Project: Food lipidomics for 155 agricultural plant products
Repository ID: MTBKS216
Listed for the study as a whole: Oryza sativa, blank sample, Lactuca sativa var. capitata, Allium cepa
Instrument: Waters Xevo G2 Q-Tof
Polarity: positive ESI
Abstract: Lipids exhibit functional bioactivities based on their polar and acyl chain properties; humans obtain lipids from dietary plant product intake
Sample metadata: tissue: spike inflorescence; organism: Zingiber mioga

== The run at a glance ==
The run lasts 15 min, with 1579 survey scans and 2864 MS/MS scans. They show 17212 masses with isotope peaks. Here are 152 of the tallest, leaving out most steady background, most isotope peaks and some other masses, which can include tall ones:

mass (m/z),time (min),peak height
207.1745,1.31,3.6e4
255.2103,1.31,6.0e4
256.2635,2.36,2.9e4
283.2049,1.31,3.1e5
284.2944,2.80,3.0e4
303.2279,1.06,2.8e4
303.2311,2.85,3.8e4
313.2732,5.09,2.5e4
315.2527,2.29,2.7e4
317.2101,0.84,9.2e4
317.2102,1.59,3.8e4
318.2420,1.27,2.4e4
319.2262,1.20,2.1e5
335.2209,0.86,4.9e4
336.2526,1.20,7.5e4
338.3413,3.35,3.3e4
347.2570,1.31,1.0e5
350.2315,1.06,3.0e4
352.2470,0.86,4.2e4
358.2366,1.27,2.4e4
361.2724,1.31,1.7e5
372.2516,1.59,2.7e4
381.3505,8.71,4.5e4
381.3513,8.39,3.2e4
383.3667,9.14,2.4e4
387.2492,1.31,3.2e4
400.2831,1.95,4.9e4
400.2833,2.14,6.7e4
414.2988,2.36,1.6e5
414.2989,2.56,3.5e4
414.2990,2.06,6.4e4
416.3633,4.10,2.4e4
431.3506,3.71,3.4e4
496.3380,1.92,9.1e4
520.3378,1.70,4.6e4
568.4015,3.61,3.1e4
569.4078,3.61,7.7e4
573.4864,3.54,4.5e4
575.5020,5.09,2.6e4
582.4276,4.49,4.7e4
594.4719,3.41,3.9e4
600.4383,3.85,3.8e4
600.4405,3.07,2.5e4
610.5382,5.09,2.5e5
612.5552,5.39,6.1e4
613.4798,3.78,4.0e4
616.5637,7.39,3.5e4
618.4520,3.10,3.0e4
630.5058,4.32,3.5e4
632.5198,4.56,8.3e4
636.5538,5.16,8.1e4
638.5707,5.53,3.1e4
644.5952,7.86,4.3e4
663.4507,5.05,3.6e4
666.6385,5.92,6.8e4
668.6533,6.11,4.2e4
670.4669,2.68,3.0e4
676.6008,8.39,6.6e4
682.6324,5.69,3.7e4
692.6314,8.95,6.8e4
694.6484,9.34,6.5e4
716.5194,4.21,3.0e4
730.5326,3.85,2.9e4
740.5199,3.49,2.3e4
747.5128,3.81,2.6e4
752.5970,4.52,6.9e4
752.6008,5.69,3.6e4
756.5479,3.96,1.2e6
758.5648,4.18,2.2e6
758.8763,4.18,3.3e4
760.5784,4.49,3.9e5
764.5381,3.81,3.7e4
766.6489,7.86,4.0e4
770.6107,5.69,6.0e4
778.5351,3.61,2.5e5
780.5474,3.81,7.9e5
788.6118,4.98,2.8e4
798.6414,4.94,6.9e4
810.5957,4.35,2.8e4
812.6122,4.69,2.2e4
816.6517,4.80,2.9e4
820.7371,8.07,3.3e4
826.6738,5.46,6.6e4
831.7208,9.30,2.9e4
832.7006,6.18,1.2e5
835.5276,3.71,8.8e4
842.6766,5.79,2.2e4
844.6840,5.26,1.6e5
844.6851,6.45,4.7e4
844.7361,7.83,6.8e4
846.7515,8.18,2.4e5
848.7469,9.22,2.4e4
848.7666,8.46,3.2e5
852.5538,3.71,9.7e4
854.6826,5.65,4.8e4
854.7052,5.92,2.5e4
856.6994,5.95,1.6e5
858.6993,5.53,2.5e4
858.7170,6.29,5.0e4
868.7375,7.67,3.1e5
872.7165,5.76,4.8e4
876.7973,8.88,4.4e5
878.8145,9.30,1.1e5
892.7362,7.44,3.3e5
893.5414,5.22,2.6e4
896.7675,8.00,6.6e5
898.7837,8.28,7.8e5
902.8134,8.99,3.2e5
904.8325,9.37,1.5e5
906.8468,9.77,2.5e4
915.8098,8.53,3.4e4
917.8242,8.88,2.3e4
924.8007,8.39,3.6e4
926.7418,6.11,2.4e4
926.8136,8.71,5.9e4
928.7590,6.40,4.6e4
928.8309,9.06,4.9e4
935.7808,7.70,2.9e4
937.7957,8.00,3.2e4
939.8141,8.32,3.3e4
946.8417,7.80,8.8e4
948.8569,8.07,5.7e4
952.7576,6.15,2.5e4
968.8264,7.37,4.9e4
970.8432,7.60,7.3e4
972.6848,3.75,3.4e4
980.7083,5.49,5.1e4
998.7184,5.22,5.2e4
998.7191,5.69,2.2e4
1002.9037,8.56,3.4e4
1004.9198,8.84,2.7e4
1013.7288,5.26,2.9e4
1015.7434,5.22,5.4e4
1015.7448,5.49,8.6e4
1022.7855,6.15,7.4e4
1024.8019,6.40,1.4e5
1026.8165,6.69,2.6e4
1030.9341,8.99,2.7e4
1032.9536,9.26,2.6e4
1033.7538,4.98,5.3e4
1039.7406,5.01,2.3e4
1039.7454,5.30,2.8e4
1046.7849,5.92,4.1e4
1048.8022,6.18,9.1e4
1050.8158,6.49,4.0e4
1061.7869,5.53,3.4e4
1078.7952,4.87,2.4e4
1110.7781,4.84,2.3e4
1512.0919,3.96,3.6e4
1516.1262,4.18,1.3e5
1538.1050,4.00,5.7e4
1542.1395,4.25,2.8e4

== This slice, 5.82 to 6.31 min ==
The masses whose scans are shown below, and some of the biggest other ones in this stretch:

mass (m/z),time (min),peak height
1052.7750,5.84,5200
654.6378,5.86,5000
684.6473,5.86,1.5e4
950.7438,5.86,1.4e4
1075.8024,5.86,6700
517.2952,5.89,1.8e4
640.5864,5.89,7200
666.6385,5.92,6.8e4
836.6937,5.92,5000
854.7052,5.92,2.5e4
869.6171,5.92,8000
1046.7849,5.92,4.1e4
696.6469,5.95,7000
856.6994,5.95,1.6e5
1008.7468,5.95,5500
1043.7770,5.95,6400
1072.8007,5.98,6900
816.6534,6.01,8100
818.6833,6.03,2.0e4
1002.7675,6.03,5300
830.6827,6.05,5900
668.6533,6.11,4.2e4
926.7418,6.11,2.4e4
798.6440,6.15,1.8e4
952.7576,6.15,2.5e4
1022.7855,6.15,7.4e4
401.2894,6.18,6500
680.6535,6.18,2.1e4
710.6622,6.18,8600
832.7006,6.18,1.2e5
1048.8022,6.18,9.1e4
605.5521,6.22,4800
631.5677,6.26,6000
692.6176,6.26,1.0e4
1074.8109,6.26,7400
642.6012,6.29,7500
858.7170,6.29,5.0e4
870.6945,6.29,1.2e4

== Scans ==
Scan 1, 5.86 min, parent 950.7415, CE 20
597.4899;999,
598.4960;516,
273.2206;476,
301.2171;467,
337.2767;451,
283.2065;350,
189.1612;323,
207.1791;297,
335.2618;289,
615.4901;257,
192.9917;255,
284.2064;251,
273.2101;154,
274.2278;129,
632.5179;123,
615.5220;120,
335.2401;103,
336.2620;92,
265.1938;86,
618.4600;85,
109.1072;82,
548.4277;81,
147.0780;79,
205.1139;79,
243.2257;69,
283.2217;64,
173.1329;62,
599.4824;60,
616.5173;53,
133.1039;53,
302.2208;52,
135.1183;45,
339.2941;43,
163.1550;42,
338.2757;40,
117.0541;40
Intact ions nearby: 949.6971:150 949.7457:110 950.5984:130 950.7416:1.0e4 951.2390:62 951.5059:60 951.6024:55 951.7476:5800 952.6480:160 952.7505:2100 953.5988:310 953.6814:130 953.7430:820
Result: Best ion formula, uncertain: C59H100NO8+. Confidence 0.82.
Peak assignments: 632.5179: C43H68O3+•; 616.5173: C35H70NO7+; 599.4824: C42H63O2+; 597.4899: C39H65O4+; 337.2767: C24H35N+•; 335.2618: C24H33N+•; 301.2171: C20H29O2+; 283.2065: C20H27O+; 274.2278: C19H30O+•; 273.2206: C19H29O+; 273.2101: C18H27NO+•; 265.1938: C20H25+; 173.1329: C13H17+; 117.0541: C5H9O3+

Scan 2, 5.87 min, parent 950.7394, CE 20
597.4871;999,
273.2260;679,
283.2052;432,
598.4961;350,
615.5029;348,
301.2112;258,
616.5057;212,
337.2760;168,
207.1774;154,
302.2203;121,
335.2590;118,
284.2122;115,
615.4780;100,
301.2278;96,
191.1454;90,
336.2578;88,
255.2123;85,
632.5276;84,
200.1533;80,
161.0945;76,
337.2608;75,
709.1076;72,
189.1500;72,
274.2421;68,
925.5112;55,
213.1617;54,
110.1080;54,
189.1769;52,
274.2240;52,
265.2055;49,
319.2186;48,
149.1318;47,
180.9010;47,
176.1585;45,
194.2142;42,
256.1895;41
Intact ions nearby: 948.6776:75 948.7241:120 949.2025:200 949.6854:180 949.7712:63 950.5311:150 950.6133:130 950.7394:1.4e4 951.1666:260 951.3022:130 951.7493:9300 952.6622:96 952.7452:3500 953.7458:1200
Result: The ion is C59H100NO8+. Confidence 1.00.
Peak assignments: 632.5276: C39H70NO5+; 615.5029: C42H65NO2+•; 615.4780: C42H63O3+; 598.4961: C42H64NO+; 597.4871: C39H65O4+; 337.2760: C24H35N+•; 335.2590: C21H35O3+; 284.2122: C20H28O+•; 283.2052: C20H27O+; 256.1895: C14H26NO3+; 149.1318: C11H17+

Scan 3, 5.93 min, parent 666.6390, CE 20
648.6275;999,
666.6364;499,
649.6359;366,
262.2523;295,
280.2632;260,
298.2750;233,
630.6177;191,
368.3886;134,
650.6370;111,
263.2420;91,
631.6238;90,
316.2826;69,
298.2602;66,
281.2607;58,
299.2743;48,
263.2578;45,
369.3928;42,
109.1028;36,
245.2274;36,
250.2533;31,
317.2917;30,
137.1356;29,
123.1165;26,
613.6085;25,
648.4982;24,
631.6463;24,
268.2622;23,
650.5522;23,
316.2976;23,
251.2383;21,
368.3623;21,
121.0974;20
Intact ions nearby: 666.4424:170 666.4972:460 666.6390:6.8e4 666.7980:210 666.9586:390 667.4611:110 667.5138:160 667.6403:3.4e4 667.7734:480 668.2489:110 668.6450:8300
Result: The ion is C42H84NO4+. Confidence 1.00. Likely class: Sphingolipids.
Peak assignments: 666.6364: C42H84NO4+ precursor; 648.6275: C42H82NO3+ (H2O lost); 630.6177: C42H80NO2+ (2 H2O lost); 368.3886: C24H50NO+; 299.2743: C22H35+; 298.2750: C18H36NO2+; 280.2632: C18H34NO+; 262.2523: C18H32N+

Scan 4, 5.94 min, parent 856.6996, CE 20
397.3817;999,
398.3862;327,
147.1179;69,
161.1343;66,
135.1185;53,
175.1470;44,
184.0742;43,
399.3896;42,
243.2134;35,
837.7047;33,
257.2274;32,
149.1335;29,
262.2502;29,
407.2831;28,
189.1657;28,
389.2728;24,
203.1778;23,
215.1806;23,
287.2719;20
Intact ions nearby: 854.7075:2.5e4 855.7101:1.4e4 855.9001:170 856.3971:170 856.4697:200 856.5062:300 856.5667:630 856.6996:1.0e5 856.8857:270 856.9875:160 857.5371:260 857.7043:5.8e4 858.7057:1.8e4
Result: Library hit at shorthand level: *OCC1OC(OC2CCC3(C)C(=CCC4C3CCC3(C)C(C(C)CCC(CC)C(C)C)CCC43)C2)C(O)C(O)C1O with * = one 18:2 acyl chain | C53H90O7 | [M+NH4]+.
Peak assignments: 397.3817: C29H49+; 149.1335: C11H17+

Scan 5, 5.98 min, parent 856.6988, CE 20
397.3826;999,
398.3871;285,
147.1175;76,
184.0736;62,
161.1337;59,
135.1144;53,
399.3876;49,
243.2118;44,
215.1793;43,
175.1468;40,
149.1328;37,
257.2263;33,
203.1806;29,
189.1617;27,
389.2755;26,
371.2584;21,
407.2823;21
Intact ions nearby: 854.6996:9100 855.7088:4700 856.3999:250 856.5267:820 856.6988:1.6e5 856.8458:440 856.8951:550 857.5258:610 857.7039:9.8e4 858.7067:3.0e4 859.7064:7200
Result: [M+NH4]+ of C53H90O7. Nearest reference: *OCC1OC(OC2CCC3(C)C(=CCC4C3CCC3(C)C(C(C)CCC(CC)C(C)C)CCC43)C2)C(O)C(O)C1O with * = one 18:2 acyl chain; the fit is partial. The chain is known only by its carbons and double bonds.
Peak assignments: 397.3826: C29H49+; 371.2584: C24H35O3+; 243.2118: C18H27+; 203.1806: C15H23+; 149.1328: C11H17+; 147.1175: C11H15+

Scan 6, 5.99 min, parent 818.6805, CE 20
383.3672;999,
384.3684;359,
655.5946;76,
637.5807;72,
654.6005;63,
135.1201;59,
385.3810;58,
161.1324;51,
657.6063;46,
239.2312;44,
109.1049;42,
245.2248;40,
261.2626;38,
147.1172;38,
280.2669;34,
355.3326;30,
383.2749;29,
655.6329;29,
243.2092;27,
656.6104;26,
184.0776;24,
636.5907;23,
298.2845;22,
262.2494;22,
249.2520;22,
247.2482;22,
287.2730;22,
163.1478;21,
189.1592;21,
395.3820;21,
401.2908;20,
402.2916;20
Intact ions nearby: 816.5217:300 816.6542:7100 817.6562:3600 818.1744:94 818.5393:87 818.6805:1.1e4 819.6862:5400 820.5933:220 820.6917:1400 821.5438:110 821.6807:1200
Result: CCCCCCCCCCCCCCCC(=O)OCC1OC(OC2CCC3(C)C(=CCC4C3CCC3(C)C(C(C)CCC(C)C(C)C)CCC43)C2)C(O)C(O)C1O or a close isomer (C50H88O7, [M+NH4]+). Confidence 0.90.
Possible structures for C50H88O7 [M+NH4]+ (probability): CCCCCCCCCCCCCCCC(=O)OCC1OC(OC2CCC3(C)C(=CCC4C3CCC3(C)C(C(C)CCC(C)C(C)C)CCC43)C2)C(O)C(O)C1O: 0.47; CCCCCCCCCCCCCCCC(=O)OCC1OC(OC2CCC3C(=CCC4C3CCC3(C)C(C(C)CCC(CC)C(C)C)CCC43)C2)C(O)C(O)C1O (in silico): 0.04; CCCCCCCCCCCCCCCC(=O)OCC1OC(OC2CCC3(C)C(=CCC4C5CCC(C(C)CCC(CC)C(C)C)C5CCC43)C2)C(O)C(O)C1O (in silico): 0.04; something else: 0.45
Peak assignments: 385.3810: C28H49+; 383.3672: C28H47+; 161.1324: C12H17+

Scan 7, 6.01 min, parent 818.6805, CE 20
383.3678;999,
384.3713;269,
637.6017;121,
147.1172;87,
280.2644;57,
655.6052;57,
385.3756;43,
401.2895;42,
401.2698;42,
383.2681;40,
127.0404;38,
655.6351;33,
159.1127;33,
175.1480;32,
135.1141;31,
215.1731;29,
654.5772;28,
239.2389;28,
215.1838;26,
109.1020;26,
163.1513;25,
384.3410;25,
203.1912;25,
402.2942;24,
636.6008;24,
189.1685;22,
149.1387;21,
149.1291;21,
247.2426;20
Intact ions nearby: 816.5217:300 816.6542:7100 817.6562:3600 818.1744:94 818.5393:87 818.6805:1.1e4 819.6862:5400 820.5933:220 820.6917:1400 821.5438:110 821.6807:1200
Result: Tentative: Glucopyranoside, (3beta,24R)-ergost-5-en-3-yl, 6-hexadecanoate (C50H88O7, [M+NH4]+), CCCCCCCCCCCCCCCC(=O)OCC1OC(OC2CCC3(C)C(=CCC4C3CCC3(C)C(C(C)CCC(C)C(C)C)CCC43)C2)C(O)C(O)C1O, or a close isomer. The spectrum does not place double bonds or branches.
Peak assignments: 401.2895: C22H41O6+; 383.3678: C28H47+; 247.2426: C18H31+; 175.1480: C13H19+; 147.1172: C11H15+; 109.1020: C8H13+

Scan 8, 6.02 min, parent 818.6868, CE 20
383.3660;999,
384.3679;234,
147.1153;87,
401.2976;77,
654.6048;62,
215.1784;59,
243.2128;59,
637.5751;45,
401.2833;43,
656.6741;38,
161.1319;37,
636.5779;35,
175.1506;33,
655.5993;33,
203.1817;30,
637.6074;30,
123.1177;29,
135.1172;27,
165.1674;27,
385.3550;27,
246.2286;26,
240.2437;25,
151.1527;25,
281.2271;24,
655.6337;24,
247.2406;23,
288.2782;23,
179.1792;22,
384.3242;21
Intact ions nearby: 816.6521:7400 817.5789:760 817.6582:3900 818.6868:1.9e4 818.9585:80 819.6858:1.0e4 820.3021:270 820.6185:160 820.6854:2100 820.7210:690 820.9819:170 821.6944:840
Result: C50H88O7, [M+NH4]+: Glucopyranoside, (3beta,24R)-ergost-5-en-3-yl, 6-hexadecanoate or an isomer (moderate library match). CCCCCCCCCCCCCCCC(=O)OCC1OC(OC2CCC3(C)C(=CCC4C3CCC3(C)C(C(C)CCC(C)C(C)C)CCC43)C2)C(O)C(O)C1O Chain isomers are possible. (Lipids and lipid-like molecules > Steroids and steroid derivatives).
Peak assignments: 401.2833: C29H37O+; 383.3660: C28H47+; 215.1784: C16H23+; 179.1792: C13H23+; 161.1319: C12H17+; 135.1172: C10H15+; 123.1177: C9H15+

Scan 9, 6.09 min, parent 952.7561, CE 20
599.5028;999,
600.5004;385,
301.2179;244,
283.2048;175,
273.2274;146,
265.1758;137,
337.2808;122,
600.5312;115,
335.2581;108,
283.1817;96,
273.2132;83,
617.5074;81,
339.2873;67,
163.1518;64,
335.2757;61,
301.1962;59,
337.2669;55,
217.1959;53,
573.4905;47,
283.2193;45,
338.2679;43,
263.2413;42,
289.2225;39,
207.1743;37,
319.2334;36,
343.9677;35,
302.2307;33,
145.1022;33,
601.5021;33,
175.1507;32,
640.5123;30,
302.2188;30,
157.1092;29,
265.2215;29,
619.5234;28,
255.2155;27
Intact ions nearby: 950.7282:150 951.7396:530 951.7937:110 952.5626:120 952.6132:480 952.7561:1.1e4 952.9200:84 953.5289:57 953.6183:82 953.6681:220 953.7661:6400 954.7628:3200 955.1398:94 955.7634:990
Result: The ion is C59H102NO8+. Confidence 1.00.
Peak assignments: 600.5004: C38H66NO4+; 599.5028: C39H67O4+; 338.2679: C20H36NO3+; 335.2581: C21H35O3+; 301.2179: C20H29O2+; 301.1962: C23H25+; 283.2048: C20H27O+; 217.1959: C16H25+

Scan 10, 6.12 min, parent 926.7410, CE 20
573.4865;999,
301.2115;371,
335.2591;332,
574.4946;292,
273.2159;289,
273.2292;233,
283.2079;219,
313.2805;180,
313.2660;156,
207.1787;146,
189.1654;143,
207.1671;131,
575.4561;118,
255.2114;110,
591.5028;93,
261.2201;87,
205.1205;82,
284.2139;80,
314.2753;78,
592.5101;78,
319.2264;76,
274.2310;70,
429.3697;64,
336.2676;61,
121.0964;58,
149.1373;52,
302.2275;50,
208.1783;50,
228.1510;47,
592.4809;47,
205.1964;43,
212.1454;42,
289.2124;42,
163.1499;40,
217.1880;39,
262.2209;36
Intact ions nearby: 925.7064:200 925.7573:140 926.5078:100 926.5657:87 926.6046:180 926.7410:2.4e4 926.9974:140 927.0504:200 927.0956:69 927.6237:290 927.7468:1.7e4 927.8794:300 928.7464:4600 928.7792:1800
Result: Best ion formula, uncertain: C57H100NO8+. This scan alone may not settle the call. Confidence 0.81.
Peak assignments: 592.5101: C40H66NO2+; 592.4809: C32H66NO8+; 575.4561: C35H61NO5+•; 574.4946: C37H66O4+•; 573.4865: C37H65O4+; 336.2676: C24H34N+; 335.2591: C21H35O3+; 319.2264: C20H31O3+; 261.2201: C18H29O+; 255.2114: C19H27+

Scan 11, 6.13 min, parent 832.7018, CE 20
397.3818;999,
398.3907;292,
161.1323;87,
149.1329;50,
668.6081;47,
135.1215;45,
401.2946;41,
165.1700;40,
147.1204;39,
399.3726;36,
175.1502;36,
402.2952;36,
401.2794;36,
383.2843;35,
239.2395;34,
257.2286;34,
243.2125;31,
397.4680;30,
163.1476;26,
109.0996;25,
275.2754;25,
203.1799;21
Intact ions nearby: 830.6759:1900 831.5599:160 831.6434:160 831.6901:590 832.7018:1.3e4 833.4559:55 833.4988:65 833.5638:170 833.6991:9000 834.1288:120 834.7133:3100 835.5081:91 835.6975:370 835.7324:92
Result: Putatively Sitoindoside I (C51H90O7, [M+NH4]+): CCCCCCCCCCCCCCCC(=O)OCC1OC(OC2CCC3(C)C(=CCC4C3CCC3(C)C(C(C)CCC(CC)C(C)C)CCC43)C2)C(O)C(O)C1O The spectrum does not place double bonds or branches.
Peak assignments: 398.3907: C29H50+•; 397.3818: C29H49+; 203.1799: C15H23+; 163.1476: C12H19+; 161.1323: C12H17+; 149.1329: C11H17+

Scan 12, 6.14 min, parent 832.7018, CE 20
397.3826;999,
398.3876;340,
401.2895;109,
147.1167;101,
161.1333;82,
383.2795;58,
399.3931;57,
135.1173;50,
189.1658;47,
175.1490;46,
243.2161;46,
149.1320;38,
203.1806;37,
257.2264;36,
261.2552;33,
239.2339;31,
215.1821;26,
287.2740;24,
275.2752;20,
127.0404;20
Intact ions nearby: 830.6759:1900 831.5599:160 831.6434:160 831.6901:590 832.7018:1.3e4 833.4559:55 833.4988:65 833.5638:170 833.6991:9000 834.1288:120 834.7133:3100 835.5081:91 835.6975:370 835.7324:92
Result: Putatively Sitoindoside I (C51H90O7, [M+NH4]+): CCCCCCCCCCCCCCCC(=O)OCC1OC(OC2CCC3(C)C(=CCC4C3CCC3(C)C(C(C)CCC(CC)C(C)C)CCC43)C2)C(O)C(O)C1O Branching and double-bond position are not determined by this spectrum.
Peak assignments: 401.2895: C22H41O6+; 397.3826: C29H49+; 383.2795: C22H39O5+; 287.2740: C21H35+; 257.2264: C19H29+; 203.1806: C15H23+; 175.1490: C13H19+; 161.1333: C12H17+; 149.1320: C11H17+; 147.1167: C11H15+; 135.1173: C10H15+

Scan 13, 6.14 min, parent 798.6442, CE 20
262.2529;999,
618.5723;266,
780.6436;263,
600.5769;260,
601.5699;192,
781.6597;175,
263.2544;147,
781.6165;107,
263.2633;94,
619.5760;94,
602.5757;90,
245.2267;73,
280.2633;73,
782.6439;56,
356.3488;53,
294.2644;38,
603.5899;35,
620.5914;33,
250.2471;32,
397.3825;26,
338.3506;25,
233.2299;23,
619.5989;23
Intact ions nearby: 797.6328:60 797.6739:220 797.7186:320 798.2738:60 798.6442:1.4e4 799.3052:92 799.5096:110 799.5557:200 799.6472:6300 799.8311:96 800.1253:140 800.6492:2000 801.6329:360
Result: Tentatively the lipid HexCer 40:2;O3 (C46H87NO9, [M+H]+). Confidence 0.58.
Peak assignments: 781.6165: C46H85O9+ (NH3 lost); 618.5723: C44H74O+•; 601.5699: C44H73+; 280.2633: C18H34NO+; 262.2529: C18H32N+; 245.2267: C18H29+

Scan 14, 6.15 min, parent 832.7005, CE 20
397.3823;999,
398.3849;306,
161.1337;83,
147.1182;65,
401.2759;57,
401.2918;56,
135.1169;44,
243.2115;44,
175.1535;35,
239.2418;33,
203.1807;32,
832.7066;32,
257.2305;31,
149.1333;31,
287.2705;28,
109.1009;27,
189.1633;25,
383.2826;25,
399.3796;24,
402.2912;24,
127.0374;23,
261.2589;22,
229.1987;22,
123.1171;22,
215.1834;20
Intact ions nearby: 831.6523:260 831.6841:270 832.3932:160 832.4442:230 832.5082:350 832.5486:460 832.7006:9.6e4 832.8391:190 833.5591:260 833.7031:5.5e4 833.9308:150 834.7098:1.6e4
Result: Sitoindoside I, C51H90O7, [M+NH4]+, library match (level 2). SMILES C(CCCC)CCCCCCCCCCC(=O)OCC1OC(OC2CCC3(C)C(=CCC4C3CCC3(C)C(C(C)CCC(CC)C(C)C)CCC43)C2)C(O)C(O)C1O Chain isomers are possible. (Steroids and steroid derivatives).
Peak assignments: 832.7066: C51H94NO7+ precursor; 397.3823: C29H49+; 261.2589: C19H33+; 243.2115: C18H27+; 189.1633: C14H21+; 149.1333: C11H17+; 135.1169: C10H15+; 123.1171: C9H15+; 109.1009: C8H13+

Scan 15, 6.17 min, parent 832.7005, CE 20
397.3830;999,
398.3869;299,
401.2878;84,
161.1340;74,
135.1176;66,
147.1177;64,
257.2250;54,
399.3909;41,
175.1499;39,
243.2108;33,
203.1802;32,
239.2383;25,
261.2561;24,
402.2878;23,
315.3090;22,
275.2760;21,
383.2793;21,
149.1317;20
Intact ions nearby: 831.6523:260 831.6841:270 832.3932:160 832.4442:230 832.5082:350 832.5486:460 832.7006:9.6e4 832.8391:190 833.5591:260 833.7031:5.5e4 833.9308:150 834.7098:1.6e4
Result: [M+NH4]+, C51H90O7, CCCCCCCCCCCCCCCC(=O)OCC1OC(OC2CCC3(C)C(=CCC4C3CCC3(C)C(C(C)CCC(CC)C(C)C)CCC43)C2)C(O)C(O)C1O, Sitoindoside I [level 2] Branching and double-bond position are not determined by this spectrum.
Peak assignments: 401.2878: C22H41O6+; 397.3830: C29H49+; 383.2793: C22H39O5+; 257.2250: C19H29+; 243.2108: C18H27+; 239.2383: C16H31O+; 203.1802: C15H23+; 149.1317: C11H17+; 147.1177: C11H15+; 135.1176: C10H15+

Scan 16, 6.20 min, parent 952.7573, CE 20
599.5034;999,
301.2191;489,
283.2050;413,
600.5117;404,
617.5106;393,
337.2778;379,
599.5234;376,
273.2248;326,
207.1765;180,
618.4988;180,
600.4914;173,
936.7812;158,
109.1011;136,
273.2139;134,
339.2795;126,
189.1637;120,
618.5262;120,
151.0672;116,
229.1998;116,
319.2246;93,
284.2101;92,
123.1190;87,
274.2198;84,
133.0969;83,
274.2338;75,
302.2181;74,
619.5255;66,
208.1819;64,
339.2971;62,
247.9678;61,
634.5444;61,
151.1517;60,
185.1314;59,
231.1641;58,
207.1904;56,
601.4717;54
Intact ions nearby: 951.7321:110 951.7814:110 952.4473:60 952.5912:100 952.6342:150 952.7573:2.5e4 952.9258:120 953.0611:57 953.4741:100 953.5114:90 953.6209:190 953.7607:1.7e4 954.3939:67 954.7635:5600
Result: The ion is C59H102NO8+. Confidence 0.92. Likely class: Glycerolipids.
Peak assignments: 618.5262: C42H68NO2+; 618.4988: C42H66O3+•; 617.5106: C39H69O5+; 600.4914: C42H64O2+•; 599.5234: C36H71O6+; 599.5034: C39H67O4+; 337.2778: C24H35N+•; 283.2050: C20H27O+; 189.1637: C14H21+; 109.1011: C8H13+

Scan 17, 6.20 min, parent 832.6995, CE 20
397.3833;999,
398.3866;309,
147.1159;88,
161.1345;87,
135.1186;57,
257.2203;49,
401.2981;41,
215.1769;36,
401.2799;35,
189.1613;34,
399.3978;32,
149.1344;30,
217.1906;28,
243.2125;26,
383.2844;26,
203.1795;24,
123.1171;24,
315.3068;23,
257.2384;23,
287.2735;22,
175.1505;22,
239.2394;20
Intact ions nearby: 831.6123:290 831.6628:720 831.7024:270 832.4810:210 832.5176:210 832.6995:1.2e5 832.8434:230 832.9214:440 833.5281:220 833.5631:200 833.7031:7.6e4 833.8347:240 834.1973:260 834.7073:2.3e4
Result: C51H90O7, seen as [M+NH4]+. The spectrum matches Sitoindoside I, C1CC2C3CC=C4CC(OC5OC(COC(=O)CCCCCCCCCCCCCCC)C(O)C(O)C5O)CCC4(C)C3CCC2(C)C1C(C)CCC(CC)C(C)C (MSI level 2). Chain isomers are possible. Class: Lipids and lipid-like molecules / Steroids and steroid derivatives.
Peak assignments: 399.3978: C29H51+; 397.3833: C29H49+; 287.2735: C21H35+; 203.1795: C15H23+; 147.1159: C11H15+; 123.1171: C9H15+

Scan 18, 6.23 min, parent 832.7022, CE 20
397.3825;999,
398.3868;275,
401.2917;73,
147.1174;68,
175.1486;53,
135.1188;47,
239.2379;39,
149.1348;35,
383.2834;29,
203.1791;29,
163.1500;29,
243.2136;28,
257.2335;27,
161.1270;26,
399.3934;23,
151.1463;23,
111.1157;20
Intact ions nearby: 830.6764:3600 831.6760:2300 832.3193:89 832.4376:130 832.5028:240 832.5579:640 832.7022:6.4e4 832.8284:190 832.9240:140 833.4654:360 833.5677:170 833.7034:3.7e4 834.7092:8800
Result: C51H90O7, seen as [M+NH4]+. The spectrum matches Sitoindoside I, C1CC(OC2OC(COC(=O)CCCCCCCCCCCCCCC)C(O)C(O)C2O)CC2=CCC3C(CCC4(C)C(C(C)CCC(CC)C(C)C)CCC34)C12C (MSI level 2). Chain isomers are possible.
Peak assignments: 401.2917: C22H41O6+; 397.3825: C29H49+; 239.2379: C16H31O+; 203.1791: C15H23+; 175.1486: C13H19+; 147.1174: C11H15+

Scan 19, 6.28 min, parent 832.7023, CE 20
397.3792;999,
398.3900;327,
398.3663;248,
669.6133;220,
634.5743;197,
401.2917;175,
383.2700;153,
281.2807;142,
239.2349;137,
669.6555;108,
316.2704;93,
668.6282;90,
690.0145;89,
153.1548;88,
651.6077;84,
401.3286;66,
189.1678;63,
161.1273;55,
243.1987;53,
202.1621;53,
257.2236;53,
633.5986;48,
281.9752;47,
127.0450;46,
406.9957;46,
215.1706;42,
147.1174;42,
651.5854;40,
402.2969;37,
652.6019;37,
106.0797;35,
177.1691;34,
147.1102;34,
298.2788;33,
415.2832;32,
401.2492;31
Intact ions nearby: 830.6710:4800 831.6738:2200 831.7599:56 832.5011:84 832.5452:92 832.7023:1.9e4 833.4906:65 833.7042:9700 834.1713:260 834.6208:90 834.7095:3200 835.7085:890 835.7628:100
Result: The ion is C51H94NO7+. This scan alone may not settle the call.

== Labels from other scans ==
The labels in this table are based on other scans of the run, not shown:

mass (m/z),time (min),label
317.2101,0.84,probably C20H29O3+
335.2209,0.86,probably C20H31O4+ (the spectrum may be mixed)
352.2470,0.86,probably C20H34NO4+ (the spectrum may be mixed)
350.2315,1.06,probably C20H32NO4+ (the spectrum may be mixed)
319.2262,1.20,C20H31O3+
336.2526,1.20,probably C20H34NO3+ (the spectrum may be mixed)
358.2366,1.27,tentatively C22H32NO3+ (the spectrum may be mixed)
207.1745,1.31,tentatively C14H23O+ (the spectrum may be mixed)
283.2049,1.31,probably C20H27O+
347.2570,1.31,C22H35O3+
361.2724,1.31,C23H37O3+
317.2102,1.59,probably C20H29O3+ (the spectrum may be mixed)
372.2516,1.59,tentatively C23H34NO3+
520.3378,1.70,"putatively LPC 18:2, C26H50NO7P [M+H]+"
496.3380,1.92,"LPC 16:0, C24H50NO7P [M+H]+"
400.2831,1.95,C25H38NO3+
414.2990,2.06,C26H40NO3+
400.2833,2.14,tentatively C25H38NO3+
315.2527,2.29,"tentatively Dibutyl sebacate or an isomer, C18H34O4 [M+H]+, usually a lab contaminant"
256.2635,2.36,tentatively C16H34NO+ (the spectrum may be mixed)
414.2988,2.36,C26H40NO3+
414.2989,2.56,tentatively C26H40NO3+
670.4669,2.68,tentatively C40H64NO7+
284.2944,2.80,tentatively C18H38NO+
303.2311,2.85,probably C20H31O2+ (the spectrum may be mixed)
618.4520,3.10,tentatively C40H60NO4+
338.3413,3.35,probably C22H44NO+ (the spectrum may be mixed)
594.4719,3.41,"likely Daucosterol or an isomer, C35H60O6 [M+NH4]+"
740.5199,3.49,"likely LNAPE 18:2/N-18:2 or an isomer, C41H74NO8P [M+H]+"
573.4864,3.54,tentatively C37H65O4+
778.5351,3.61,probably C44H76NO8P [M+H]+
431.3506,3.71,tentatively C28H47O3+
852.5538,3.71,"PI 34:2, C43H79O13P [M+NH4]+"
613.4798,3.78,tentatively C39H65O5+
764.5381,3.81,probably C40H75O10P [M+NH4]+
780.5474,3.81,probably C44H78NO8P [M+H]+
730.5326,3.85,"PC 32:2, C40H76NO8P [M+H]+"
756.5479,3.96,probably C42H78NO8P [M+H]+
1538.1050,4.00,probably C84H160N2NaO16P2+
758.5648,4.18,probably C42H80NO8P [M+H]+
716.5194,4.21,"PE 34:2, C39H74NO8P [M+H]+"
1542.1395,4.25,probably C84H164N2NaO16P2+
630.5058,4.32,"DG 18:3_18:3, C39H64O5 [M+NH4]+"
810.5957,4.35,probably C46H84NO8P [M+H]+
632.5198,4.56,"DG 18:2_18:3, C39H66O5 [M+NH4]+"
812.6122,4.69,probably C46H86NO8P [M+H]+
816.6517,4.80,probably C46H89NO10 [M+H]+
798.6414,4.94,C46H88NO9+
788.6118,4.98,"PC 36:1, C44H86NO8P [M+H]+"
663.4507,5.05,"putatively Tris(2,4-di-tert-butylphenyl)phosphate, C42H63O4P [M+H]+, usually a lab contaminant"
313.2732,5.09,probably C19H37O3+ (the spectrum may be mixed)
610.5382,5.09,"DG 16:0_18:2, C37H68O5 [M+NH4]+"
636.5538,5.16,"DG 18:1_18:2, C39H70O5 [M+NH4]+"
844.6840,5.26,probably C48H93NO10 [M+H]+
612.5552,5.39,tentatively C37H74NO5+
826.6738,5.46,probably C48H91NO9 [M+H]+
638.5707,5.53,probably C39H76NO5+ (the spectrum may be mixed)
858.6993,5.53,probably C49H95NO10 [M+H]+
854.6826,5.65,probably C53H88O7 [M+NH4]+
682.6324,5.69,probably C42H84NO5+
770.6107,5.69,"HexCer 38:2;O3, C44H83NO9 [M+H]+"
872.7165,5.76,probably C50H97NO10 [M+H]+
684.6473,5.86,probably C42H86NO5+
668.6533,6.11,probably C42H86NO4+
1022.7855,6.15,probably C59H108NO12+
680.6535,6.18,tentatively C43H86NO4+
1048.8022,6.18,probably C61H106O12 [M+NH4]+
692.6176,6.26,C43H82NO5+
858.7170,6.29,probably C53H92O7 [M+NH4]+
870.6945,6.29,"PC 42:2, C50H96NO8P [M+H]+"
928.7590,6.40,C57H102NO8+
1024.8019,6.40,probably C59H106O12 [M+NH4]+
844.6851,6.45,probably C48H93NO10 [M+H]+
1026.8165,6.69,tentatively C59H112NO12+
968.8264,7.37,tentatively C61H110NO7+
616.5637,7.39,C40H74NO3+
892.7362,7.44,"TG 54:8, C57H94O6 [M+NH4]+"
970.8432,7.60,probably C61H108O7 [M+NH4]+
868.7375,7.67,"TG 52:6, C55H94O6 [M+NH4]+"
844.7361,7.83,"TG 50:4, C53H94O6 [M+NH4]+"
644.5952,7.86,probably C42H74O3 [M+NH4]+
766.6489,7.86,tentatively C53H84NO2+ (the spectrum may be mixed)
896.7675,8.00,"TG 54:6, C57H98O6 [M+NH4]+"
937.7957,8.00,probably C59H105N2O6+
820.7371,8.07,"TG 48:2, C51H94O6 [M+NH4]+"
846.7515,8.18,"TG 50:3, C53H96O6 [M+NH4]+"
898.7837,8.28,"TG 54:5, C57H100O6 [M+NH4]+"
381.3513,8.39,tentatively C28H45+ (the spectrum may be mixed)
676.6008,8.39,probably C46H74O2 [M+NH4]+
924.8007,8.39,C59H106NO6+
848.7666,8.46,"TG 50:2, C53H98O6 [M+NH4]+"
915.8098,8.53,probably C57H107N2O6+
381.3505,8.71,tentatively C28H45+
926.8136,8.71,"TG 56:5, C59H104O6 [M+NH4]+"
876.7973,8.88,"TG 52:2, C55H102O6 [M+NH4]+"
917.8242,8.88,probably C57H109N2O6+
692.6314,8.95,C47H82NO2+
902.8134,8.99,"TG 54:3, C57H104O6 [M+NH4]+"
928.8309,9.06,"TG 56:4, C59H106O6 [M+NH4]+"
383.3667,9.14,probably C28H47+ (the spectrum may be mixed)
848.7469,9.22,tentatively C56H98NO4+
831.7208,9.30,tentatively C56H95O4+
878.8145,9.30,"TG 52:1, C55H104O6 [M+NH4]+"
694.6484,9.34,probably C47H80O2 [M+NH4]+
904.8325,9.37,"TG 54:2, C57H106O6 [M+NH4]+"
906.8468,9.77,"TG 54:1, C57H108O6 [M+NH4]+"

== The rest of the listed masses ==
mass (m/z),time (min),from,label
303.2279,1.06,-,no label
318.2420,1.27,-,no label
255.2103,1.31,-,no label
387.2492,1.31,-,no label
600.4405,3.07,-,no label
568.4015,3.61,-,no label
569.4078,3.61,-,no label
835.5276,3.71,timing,probably [M+H]+ of the molecule that gives 852.5538 (PI 34:2)
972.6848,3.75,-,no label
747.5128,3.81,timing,probably [M+H]+ of the molecule that gives 764.5381 (C40H75O10P)
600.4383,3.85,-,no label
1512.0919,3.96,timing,probably [2M+H]+ of the molecule that gives 756.5479 (C42H78NO8P)
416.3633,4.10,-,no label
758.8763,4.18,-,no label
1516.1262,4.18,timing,probably [2M+H]+ of the molecule that gives 758.5648 (C42H80NO8P)
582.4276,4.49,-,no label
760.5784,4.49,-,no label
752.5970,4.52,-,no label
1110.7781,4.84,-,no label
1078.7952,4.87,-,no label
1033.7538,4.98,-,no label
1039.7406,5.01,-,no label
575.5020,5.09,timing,probably [M+H-H2O]+ of the molecule that gives 610.5382 (DG 16:0_18:2)
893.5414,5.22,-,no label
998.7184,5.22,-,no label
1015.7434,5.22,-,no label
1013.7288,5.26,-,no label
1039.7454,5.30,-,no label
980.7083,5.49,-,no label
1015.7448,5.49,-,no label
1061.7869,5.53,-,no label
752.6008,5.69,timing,probably [M+H-H2O]+ of the molecule that gives 770.6107 (HexCer 38:2;O3)
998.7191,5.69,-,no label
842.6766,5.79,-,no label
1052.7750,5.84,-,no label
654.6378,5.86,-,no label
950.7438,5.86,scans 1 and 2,tentatively C59H100NO8+
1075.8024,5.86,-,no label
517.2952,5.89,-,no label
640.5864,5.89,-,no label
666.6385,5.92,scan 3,C42H84NO4+
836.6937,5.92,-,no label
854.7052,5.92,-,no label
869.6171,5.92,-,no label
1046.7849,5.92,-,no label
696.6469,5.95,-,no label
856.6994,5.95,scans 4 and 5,probably C53H90O7 [M+NH4]+
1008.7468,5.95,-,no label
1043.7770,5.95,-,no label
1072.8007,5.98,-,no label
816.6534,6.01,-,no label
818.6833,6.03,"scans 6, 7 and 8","CCCCCCCCCCCCCCCC(=O)OCC1OC(OC2CCC3(C)C(=CCC4C3CCC3(C)C(C(C)CCC(C)C(C)C)CCC43)C2)C(O)C(O)C1O or an isomer, C50H88O7 [M+NH4]+"
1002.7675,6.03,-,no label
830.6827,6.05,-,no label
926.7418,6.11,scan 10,tentatively C57H100NO8+
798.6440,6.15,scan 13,"tentatively HexCer 40:2;O3, C46H87NO9 [M+H]+"
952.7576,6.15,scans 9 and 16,C59H102NO8+
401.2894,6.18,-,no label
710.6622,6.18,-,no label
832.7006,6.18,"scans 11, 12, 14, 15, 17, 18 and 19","putatively Sitoindoside I or an isomer, C51H90O7 [M+NH4]+"
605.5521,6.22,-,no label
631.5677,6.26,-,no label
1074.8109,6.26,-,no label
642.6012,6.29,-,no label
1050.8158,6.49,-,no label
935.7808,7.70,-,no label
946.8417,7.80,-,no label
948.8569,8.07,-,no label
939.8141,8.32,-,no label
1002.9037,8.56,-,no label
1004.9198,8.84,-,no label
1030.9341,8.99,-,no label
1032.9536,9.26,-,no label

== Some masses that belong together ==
- At 3.71 min, 2 masses probably come from one molecule, PI 34:2 (C43H79O13P): 852.5538 [M+NH4]+ and 835.5276 [M+H]+.
- At 3.81 min, 2 masses probably come from one molecule, C40H75O10P: 764.5381 [M+NH4]+ and 747.5128 [M+H]+.
- At 3.96 min, 2 masses probably come from one molecule, C42H78NO8P: 756.5479 [M+H]+ and 1512.0919 [2M+H]+.
- At 4.18 min, 2 masses probably come from one molecule, C42H80NO8P: 758.5648 [M+H]+ and 1516.1262 [2M+H]+.
- At 5.09 min, 2 masses probably come from one molecule, DG 16:0_18:2 (C37H68O5): 610.5382 [M+NH4]+ and 575.5020 [M+H-H2O]+.
- At 5.69 min, 2 masses probably come from one molecule, HexCer 38:2;O3 (C44H83NO9): 770.6107 [M+H]+ and 752.6008 [M+H-H2O]+.